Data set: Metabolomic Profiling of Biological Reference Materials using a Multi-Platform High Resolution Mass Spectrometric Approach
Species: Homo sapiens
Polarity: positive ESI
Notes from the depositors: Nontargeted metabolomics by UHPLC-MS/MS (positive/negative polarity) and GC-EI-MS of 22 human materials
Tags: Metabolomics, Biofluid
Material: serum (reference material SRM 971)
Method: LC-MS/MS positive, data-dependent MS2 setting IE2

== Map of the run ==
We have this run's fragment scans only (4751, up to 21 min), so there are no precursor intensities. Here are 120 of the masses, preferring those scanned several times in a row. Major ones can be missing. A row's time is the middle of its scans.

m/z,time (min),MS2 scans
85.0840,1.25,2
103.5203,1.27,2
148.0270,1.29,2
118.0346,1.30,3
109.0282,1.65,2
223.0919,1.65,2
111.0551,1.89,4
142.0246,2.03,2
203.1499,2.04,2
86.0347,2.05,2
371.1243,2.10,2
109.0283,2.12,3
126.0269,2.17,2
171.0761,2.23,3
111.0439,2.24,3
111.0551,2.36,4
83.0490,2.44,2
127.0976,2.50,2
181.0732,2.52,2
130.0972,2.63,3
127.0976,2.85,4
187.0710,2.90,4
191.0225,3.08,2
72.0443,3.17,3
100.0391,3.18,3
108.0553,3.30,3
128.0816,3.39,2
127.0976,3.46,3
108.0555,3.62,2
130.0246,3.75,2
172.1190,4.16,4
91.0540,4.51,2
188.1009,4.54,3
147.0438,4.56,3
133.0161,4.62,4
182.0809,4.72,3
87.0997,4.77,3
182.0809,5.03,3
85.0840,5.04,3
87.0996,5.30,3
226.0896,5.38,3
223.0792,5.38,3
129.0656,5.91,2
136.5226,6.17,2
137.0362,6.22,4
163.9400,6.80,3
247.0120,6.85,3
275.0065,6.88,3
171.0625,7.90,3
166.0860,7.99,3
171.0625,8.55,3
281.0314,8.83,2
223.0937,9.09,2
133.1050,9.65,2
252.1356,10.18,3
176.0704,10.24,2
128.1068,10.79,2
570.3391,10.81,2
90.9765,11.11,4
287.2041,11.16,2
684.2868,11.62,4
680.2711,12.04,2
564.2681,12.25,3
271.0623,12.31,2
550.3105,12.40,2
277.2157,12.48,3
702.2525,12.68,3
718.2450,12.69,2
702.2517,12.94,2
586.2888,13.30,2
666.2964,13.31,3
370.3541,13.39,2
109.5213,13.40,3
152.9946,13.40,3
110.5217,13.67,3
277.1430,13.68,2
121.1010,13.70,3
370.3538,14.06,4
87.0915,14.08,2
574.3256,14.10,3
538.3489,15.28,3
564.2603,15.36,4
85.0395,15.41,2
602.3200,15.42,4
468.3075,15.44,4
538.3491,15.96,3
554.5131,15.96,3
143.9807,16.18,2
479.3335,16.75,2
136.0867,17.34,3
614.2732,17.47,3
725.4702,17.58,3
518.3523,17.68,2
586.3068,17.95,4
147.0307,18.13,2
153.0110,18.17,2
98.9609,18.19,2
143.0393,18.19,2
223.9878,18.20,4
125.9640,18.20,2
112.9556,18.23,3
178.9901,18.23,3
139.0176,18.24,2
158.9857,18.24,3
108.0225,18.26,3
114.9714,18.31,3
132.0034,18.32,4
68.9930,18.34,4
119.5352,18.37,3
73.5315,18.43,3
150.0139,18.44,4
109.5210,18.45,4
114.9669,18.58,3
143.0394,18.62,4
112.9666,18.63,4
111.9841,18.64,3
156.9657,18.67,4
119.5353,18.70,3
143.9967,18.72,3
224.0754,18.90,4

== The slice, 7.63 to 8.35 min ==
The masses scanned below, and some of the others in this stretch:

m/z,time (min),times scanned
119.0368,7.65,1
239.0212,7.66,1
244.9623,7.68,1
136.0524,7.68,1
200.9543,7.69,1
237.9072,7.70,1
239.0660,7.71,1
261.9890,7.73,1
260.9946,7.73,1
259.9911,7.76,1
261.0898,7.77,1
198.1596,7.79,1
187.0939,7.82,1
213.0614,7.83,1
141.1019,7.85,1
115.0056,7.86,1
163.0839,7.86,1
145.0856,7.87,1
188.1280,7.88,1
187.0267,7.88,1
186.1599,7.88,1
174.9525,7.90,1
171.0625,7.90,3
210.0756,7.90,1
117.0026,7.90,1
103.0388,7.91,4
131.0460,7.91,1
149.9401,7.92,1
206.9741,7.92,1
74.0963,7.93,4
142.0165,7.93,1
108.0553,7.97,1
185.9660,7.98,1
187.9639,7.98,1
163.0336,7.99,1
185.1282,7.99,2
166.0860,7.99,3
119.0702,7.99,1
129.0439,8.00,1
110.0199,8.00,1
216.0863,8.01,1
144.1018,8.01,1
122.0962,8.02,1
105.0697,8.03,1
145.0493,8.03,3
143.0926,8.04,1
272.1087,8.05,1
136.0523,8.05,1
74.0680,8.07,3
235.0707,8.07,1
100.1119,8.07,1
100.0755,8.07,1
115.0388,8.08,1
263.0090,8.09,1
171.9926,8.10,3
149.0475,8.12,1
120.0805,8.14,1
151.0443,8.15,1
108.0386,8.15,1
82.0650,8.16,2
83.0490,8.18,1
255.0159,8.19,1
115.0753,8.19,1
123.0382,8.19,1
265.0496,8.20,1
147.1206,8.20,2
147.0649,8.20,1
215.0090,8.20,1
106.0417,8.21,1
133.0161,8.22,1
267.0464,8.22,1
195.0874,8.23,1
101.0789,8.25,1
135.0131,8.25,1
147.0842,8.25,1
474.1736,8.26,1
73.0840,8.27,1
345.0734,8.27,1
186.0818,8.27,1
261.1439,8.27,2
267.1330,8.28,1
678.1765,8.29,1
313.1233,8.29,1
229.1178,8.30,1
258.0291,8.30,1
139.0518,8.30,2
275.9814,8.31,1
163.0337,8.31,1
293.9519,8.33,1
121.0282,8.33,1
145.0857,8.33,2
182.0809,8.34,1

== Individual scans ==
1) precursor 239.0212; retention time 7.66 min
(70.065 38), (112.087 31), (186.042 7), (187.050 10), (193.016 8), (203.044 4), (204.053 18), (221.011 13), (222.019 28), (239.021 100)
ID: C10H8ClN2O3+; most likely C10H7ClN2O3 as [M+H]+. No structure assigned.
Annotated peaks:
186.042 C10H6N2O2+•
187.050 C10H7N2O2+
193.016 C9H6ClN2O+
203.044 C10H7N2O3+
204.053 C10H8N2O3+•
221.011 C10H6ClN2O2+
222.019 C10H7ClN2O2+•
239.021 precursor

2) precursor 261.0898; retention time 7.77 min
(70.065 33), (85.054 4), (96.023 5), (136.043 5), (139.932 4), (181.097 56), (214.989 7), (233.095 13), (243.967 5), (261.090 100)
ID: C10H17N2O4S+; most likely C10H16N2O4S as [M+H]+. No structure assigned.
Chance of each structure for C10H16N2O4S [M+H]+:
CS(=O)(=O)CCC1NC(=O)C2CCCN2C1=O (in silico) (0.20)
other (0.80)
Annotated peaks:
70.065 C4H8N+
136.043 C4H10NO2S+
181.097 C9H13N2O2+
233.095 C9H17N2O3S+
261.090 precursor

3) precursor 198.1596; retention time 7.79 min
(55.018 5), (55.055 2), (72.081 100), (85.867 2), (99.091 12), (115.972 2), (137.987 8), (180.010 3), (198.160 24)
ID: C10H20N3O+; most likely C10H19N3O as [M+H]+. No structure assigned.
Annotated peaks:
55.018 C3H3O+
72.081 C4H10N+
99.091 C5H11N2+
198.160 precursor

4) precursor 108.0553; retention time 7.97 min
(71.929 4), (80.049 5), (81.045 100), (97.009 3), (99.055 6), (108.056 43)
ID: C5H6N3+; most likely C5H5N3 as [M+H]+. No structure assigned.
Chance of each structure for C5H5N3 [M+H]+:
2-(1H-pyrazol-5-yl)acetonitrile, N#CCc1ccn[nH]1 (0.07)
2-(1H-imidazol-5-yl)acetonitrile, N#CCc1cnc[nH]1 (0.07)
other (0.86)
Annotated peaks:
81.045 C4H5N2+
108.056 precursor

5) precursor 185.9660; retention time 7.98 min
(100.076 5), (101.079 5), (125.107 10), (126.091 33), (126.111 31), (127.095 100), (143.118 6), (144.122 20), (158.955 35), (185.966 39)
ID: Neutral losses: HCN to 158.955.

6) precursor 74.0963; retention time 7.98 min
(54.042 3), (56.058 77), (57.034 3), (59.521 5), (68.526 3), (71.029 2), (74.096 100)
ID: The ion is C4H12N+.

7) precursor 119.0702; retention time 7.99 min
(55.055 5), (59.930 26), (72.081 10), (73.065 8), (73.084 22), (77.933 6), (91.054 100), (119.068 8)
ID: Ion formula probably C5H11O3+. This ion alone may not settle the call. Some main peaks are unassigned, so the spectrum may be mixed.

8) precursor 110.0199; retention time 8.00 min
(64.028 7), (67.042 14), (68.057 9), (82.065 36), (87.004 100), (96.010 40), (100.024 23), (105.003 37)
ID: Likely inorganic or metal-containing ion. A better scan would help confirm this.

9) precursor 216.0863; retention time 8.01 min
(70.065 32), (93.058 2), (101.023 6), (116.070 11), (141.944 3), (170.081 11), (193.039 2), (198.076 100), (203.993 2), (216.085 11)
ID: [M+H]+ of C9H13NO5, probably Succinyl-L-proline, O=C(O)CCC(=O)N1CCCC1C(=O)O. Class: Carboxylic acids and derivatives.
Chance of each structure for C9H13NO5 [M+H]+:
Succinyl-L-proline, O=C(O)CCC(=O)N1CCCC1C(=O)O (0.76)
other (0.24)
Annotated peaks:
70.065 C4H8N+ pyrrolinium (proline/pyrrolidine immonium)
101.023 C4H5O3+
116.070 C5H10NO2+
170.081 C8H12NO3+
198.076 C9H12NO4+
216.085 precursor

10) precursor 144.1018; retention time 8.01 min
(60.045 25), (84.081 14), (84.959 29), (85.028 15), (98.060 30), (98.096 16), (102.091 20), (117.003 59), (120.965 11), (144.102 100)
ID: The ion is C7H14NO2+.
Annotated peaks:
60.045 C2H6NO+
84.081 C5H10N+
85.028 C4H5O2+
98.060 C5H8NO+
98.096 C6H12N+
102.091 C5H12NO+
144.102 precursor

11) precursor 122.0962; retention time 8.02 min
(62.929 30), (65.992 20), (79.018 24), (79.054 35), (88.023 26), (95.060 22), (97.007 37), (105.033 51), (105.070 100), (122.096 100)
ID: The ion is C8H12N+.

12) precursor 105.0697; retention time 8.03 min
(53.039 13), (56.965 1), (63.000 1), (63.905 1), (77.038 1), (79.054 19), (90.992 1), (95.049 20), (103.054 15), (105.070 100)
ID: The ion is C8H9+.

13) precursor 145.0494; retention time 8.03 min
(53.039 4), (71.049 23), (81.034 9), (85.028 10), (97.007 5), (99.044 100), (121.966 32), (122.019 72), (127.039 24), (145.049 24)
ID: The ion is C6H9O4+.
Annotated peaks:
53.039 C4H5+
71.049 C4H7O+
81.034 C5H5O+
85.028 C4H5O2+
99.044 C5H7O2+
127.039 C6H7O3+
145.049 precursor

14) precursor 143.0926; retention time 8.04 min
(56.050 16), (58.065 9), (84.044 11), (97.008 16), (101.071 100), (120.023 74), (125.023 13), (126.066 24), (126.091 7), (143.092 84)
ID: Ion formula probably C5H11N4O+.
Annotated peaks:
56.050 C3H6N+
58.065 C3H8N+
84.044 C4H6NO+
101.071 C4H9N2O+
126.066 C5H8N3O+
143.092 precursor

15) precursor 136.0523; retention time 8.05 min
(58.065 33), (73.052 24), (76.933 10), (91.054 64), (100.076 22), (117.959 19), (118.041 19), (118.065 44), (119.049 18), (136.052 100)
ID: Neutral losses: H2O to 118.041, HCl to 100.076. Low-mass fragments fit 100.076 C5H10NO+, 91.054 C7H7+, 58.065 C3H8N+.

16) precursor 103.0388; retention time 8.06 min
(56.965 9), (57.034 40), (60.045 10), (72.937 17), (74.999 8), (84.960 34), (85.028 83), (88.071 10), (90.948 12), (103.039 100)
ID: C4H7O3+; most likely C4H6O3 as [M+H]+. No structure assigned.
Chance of each structure for C4H6O3 [M+H]+:
Acetoacetic acid, CC(=O)CC(=O)O (0.09)
O=C1CC(O)CO1 (0.06)
3,4-dihydroxybut-3-en-2-one, CC(=O)C(O)=CO (0.05)
other (0.80)
Annotated peaks:
57.034 C3H5O+
85.028 C4H5O2+
103.039 precursor

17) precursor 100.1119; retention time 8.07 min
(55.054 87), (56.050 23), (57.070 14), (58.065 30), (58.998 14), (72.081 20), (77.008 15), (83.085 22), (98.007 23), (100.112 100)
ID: C6H14N+; most likely C6H13N as [M+H]+. No structure assigned.
Annotated peaks:
55.054 C4H7+
56.050 C3H6N+
57.070 C4H9+
58.065 C3H8N+
72.081 C4H10N+
83.085 C6H11+
100.112 precursor

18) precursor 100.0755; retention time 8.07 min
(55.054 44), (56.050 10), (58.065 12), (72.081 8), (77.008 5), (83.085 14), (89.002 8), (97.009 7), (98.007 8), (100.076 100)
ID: The ion is C5H10NO+.
Annotated peaks:
55.054 C4H7+
56.050 C3H6N+
58.065 C3H8N+
72.081 C4H10N+
100.076 precursor

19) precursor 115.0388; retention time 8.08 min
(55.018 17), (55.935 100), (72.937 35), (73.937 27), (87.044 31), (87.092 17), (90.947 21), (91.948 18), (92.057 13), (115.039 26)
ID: The ion is C5H7O3+. A better scan would help confirm this. Some main peaks are unassigned, so the spectrum may be mixed.

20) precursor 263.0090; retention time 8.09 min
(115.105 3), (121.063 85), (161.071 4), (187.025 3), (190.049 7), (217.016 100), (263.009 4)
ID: Tentative formulas, best first: C8H9Cl2N4O2+, score 0.21.

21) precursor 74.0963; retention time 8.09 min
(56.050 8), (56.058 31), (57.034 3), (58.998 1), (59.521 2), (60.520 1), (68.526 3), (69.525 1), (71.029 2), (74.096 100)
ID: Ion formula probably C4H12N+.

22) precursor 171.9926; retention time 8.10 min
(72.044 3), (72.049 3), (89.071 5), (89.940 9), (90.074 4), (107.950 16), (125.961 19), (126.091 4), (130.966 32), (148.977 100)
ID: Likely inorganic or metal-containing ion.

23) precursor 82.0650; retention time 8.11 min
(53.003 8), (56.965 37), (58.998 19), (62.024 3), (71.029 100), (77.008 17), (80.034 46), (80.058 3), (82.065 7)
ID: The ion is C5H8N+. This ion alone may not settle the call. Some main peaks are unassigned, so the spectrum may be mixed.

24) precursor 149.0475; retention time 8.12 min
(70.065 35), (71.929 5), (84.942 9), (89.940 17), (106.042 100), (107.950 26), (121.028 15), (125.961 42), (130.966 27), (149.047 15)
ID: Neutral losses: HNCO to 106.042. Low-mass fragments fit 70.065 C4H8N+.

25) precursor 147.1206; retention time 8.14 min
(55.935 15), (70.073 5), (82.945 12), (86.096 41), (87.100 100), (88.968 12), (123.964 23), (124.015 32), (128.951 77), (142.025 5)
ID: The ion is C7H16NO2+. The selected precursor is its M+1 isotope peak.

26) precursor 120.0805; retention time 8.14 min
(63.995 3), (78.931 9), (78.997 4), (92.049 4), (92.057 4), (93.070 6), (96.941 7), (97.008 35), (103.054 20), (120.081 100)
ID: The ion is C8H10N+. Possibly formed in the source.

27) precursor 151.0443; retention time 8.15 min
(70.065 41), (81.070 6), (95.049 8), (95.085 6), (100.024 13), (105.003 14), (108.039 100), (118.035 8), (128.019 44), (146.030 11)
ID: Neutral losses: HNCO to 108.039, C2H6O to 105.003.

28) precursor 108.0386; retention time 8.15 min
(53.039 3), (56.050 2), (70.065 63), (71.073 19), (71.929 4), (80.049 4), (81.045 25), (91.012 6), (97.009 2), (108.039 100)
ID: Ion formula probably C4H9ClN+. The selected precursor is its M+2 isotope peak.

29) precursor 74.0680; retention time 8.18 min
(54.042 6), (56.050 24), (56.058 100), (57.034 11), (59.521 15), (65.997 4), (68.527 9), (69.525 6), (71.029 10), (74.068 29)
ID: The ion is C4H9O+. The selected precursor is its M+1 isotope peak.

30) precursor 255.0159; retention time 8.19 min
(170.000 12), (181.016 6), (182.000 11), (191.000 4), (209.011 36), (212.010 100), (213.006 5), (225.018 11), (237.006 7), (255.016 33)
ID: C10H8ClN2O4+; most likely C10H7ClN2O4 as [M+H]+. No structure assigned.
Annotated peaks:
170.000 C7H5ClNO2+
181.016 C8H6ClN2O+
182.000 C8H5ClNO2+
191.000 C9H4ClN2O+
209.011 C9H6ClN2O2+
212.010 C9H7ClNO3+
213.006 C8H6ClN2O3+
237.006 C10H6ClN2O3+
255.016 precursor

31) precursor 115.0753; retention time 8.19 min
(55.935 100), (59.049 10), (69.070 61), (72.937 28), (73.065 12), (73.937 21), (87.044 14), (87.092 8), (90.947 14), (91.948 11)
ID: C6H11O2+; most likely C6H10O2 as [M+H]+. No structure assigned. Some main peaks are unassigned, so the spectrum may be mixed.

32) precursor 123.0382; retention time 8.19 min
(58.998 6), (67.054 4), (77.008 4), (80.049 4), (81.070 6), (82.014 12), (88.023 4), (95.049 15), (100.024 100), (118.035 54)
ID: No confident match or formula.

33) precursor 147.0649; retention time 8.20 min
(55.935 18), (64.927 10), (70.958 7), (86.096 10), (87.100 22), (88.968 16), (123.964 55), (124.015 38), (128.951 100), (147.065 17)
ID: Unknown.

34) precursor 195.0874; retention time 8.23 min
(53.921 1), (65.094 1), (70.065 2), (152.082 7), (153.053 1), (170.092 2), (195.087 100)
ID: Ion formula probably C8H11N4O2+.
Chance of each structure for C8H10N4O2 [M+H]+:
8-propyl-3,7-dihydropurine-2,6-dione, CCCc1nc2[nH]c(=O)[nH]c(=O)c2[nH]1 (0.20)
Enprofylline, CCCn1c(=O)[nH]c(=O)c2[nH]cnc21 (0.04)
other (0.76)
Annotated peaks:
70.065 C4H8N+
152.082 C7H10N3O+
195.087 precursor

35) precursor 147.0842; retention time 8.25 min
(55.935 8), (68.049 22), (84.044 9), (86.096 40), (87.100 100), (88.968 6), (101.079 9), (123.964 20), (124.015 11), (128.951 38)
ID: The ion is C6H12NO3+. The selected precursor is its M+1 isotope peak.

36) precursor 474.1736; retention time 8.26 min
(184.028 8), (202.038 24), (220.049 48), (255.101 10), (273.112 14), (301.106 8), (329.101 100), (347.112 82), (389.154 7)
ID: Tentative formulas, best first: C22H29NNaO9+, score 0.09.

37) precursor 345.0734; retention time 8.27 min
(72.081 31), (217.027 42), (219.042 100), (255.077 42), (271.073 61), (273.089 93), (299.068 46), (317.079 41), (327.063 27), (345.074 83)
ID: Neutral losses: H2O to 327.063, CO to 317.079, CH2O2 to 299.068, C2H2O3 to 271.073. Low-mass fragments fit 72.081 C4H10N+.

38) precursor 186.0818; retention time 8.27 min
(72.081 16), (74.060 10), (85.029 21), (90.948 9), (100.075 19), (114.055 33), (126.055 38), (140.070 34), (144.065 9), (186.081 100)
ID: Unassigned.

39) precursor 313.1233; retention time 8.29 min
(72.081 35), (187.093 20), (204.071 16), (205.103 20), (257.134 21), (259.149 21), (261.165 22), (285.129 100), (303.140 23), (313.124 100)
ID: Neutral losses: CO to 285.129. Low-mass fragments fit 72.081 C4H10N+. Tentative formulas, best first: C10H21N2O9+, score 0.45.

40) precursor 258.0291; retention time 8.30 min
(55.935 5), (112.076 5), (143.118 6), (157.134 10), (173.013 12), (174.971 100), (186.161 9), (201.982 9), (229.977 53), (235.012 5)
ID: Unknown.

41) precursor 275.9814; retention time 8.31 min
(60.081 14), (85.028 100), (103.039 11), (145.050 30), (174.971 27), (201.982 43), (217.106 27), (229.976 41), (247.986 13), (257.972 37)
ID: Neutral losses: H2O to 257.972, CO to 247.986, CH2O2 to 229.976, C2H2O3 to 201.982. Tentative formulas, best first: C10H8Cl2NO4+, score 0.58. Top candidate: [M+H]+ of C10H7Cl2NO4. Assuming C10H8Cl2NO4+: assigned ions: 257.972 C10H6Cl2NO3+, 247.986 C9H8Cl2NO3+, 229.976 C9H6Cl2NO2+, 201.982 C8H6Cl2NO+, 174.971 C7H5Cl2O+, 103.039 C4H7O3+, 85.028 C4H5O2+.

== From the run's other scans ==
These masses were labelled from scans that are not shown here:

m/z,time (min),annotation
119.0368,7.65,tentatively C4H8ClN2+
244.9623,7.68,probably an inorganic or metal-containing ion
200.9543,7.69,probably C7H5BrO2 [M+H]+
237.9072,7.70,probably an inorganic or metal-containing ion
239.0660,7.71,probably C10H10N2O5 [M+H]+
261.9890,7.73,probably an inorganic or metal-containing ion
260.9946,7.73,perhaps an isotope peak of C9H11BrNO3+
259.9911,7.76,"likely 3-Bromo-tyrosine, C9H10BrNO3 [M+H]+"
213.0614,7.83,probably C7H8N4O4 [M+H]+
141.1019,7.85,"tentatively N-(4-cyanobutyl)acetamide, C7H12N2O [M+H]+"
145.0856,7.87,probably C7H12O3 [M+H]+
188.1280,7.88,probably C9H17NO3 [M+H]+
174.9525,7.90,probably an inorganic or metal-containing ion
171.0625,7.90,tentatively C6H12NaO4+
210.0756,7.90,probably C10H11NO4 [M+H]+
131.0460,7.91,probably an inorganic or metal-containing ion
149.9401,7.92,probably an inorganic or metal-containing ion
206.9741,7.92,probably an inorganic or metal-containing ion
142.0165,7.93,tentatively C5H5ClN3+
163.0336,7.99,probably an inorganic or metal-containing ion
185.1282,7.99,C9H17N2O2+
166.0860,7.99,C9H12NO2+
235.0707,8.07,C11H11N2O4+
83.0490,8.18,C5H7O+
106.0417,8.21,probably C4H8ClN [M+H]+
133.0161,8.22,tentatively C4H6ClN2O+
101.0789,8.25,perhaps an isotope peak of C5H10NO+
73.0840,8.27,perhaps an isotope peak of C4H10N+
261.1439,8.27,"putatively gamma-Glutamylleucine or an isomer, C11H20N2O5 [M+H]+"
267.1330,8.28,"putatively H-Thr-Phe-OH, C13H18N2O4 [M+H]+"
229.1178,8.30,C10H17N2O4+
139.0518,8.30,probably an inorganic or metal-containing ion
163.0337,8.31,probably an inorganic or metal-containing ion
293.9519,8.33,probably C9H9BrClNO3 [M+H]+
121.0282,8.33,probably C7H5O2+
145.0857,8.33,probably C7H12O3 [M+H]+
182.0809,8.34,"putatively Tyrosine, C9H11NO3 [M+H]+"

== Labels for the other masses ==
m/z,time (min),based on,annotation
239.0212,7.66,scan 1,probably C10H7ClN2O3 [M+H]+
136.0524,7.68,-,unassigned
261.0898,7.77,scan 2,probably C10H16N2O4S [M+H]+
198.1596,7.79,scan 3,probably C10H19N3O [M+H]+
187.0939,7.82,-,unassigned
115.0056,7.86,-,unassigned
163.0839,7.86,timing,probably [M+Na]+ of the molecule that gives 141.1019 (tentatively N-(4-cyanobutyl)acetamide)
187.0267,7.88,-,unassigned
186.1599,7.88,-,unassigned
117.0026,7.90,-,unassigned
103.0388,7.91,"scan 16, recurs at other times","probably C4H6O3 [M+H]+ (perhaps background, or a peak's tail)"
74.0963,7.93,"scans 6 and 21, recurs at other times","probably C4H12N+ (perhaps background, or a peak's tail)"
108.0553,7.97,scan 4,probably C5H5N3 [M+H]+
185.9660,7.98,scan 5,unassigned
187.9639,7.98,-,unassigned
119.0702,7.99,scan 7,tentatively C5H11O3+ (the spectrum may be mixed)
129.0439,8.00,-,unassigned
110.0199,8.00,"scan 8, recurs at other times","probably an inorganic or metal-containing ion (perhaps background, or a peak's tail)"
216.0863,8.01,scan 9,"likely Succinyl-L-proline, C9H13NO5 [M+H]+"
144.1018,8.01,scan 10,C7H14NO2+
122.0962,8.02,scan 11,probably C8H12N+
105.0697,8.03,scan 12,probably C8H9+
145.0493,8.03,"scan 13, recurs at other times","C6H9O4+ (perhaps background, or a peak's tail)"
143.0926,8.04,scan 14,tentatively C5H11N4O+
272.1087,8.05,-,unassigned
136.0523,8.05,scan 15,unassigned
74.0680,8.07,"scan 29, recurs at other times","perhaps an isotope peak of C4H9O+ (perhaps background, or a peak's tail)"
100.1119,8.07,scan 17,probably C6H13N [M+H]+
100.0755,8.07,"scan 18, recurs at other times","C5H10NO+ (perhaps background, or a peak's tail)"
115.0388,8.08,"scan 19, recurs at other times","probably C5H7O3+ (the spectrum may be mixed) (perhaps background, or a peak's tail)"
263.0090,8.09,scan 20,unassigned
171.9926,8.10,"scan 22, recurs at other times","probably an inorganic or metal-containing ion (perhaps background, or a peak's tail)"
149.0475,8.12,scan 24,unassigned
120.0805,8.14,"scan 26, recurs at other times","probably C8H10N+ (perhaps background, or a peak's tail)"
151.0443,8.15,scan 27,unassigned
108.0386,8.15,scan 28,perhaps an isotope peak of C4H9ClN+
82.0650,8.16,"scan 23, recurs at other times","probably C5H8N+ (the spectrum may be mixed) (perhaps background, or a peak's tail)"
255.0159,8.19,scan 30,probably C10H7ClN2O4 [M+H]+
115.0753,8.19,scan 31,probably C6H10O2 [M+H]+ (the spectrum may be mixed)
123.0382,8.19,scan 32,unassigned
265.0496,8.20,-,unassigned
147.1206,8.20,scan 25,perhaps an isotope peak of C7H16NO2+
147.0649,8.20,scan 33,unassigned
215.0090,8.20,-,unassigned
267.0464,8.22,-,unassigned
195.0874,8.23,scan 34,tentatively C8H11N4O2+
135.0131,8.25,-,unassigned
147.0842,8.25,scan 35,perhaps an isotope peak of C6H12NO3+
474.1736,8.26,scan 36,unassigned
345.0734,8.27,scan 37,unassigned
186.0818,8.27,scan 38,unassigned
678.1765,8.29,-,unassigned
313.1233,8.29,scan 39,unassigned
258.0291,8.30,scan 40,unassigned
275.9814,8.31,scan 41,unassigned

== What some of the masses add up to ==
- At 7.85 min, 2 masses probably come from one molecule, tentatively N-(4-cyanobutyl)acetamide (C7H12N2O): 141.1019 [M+H]+ and 163.0839 [M+Na]+.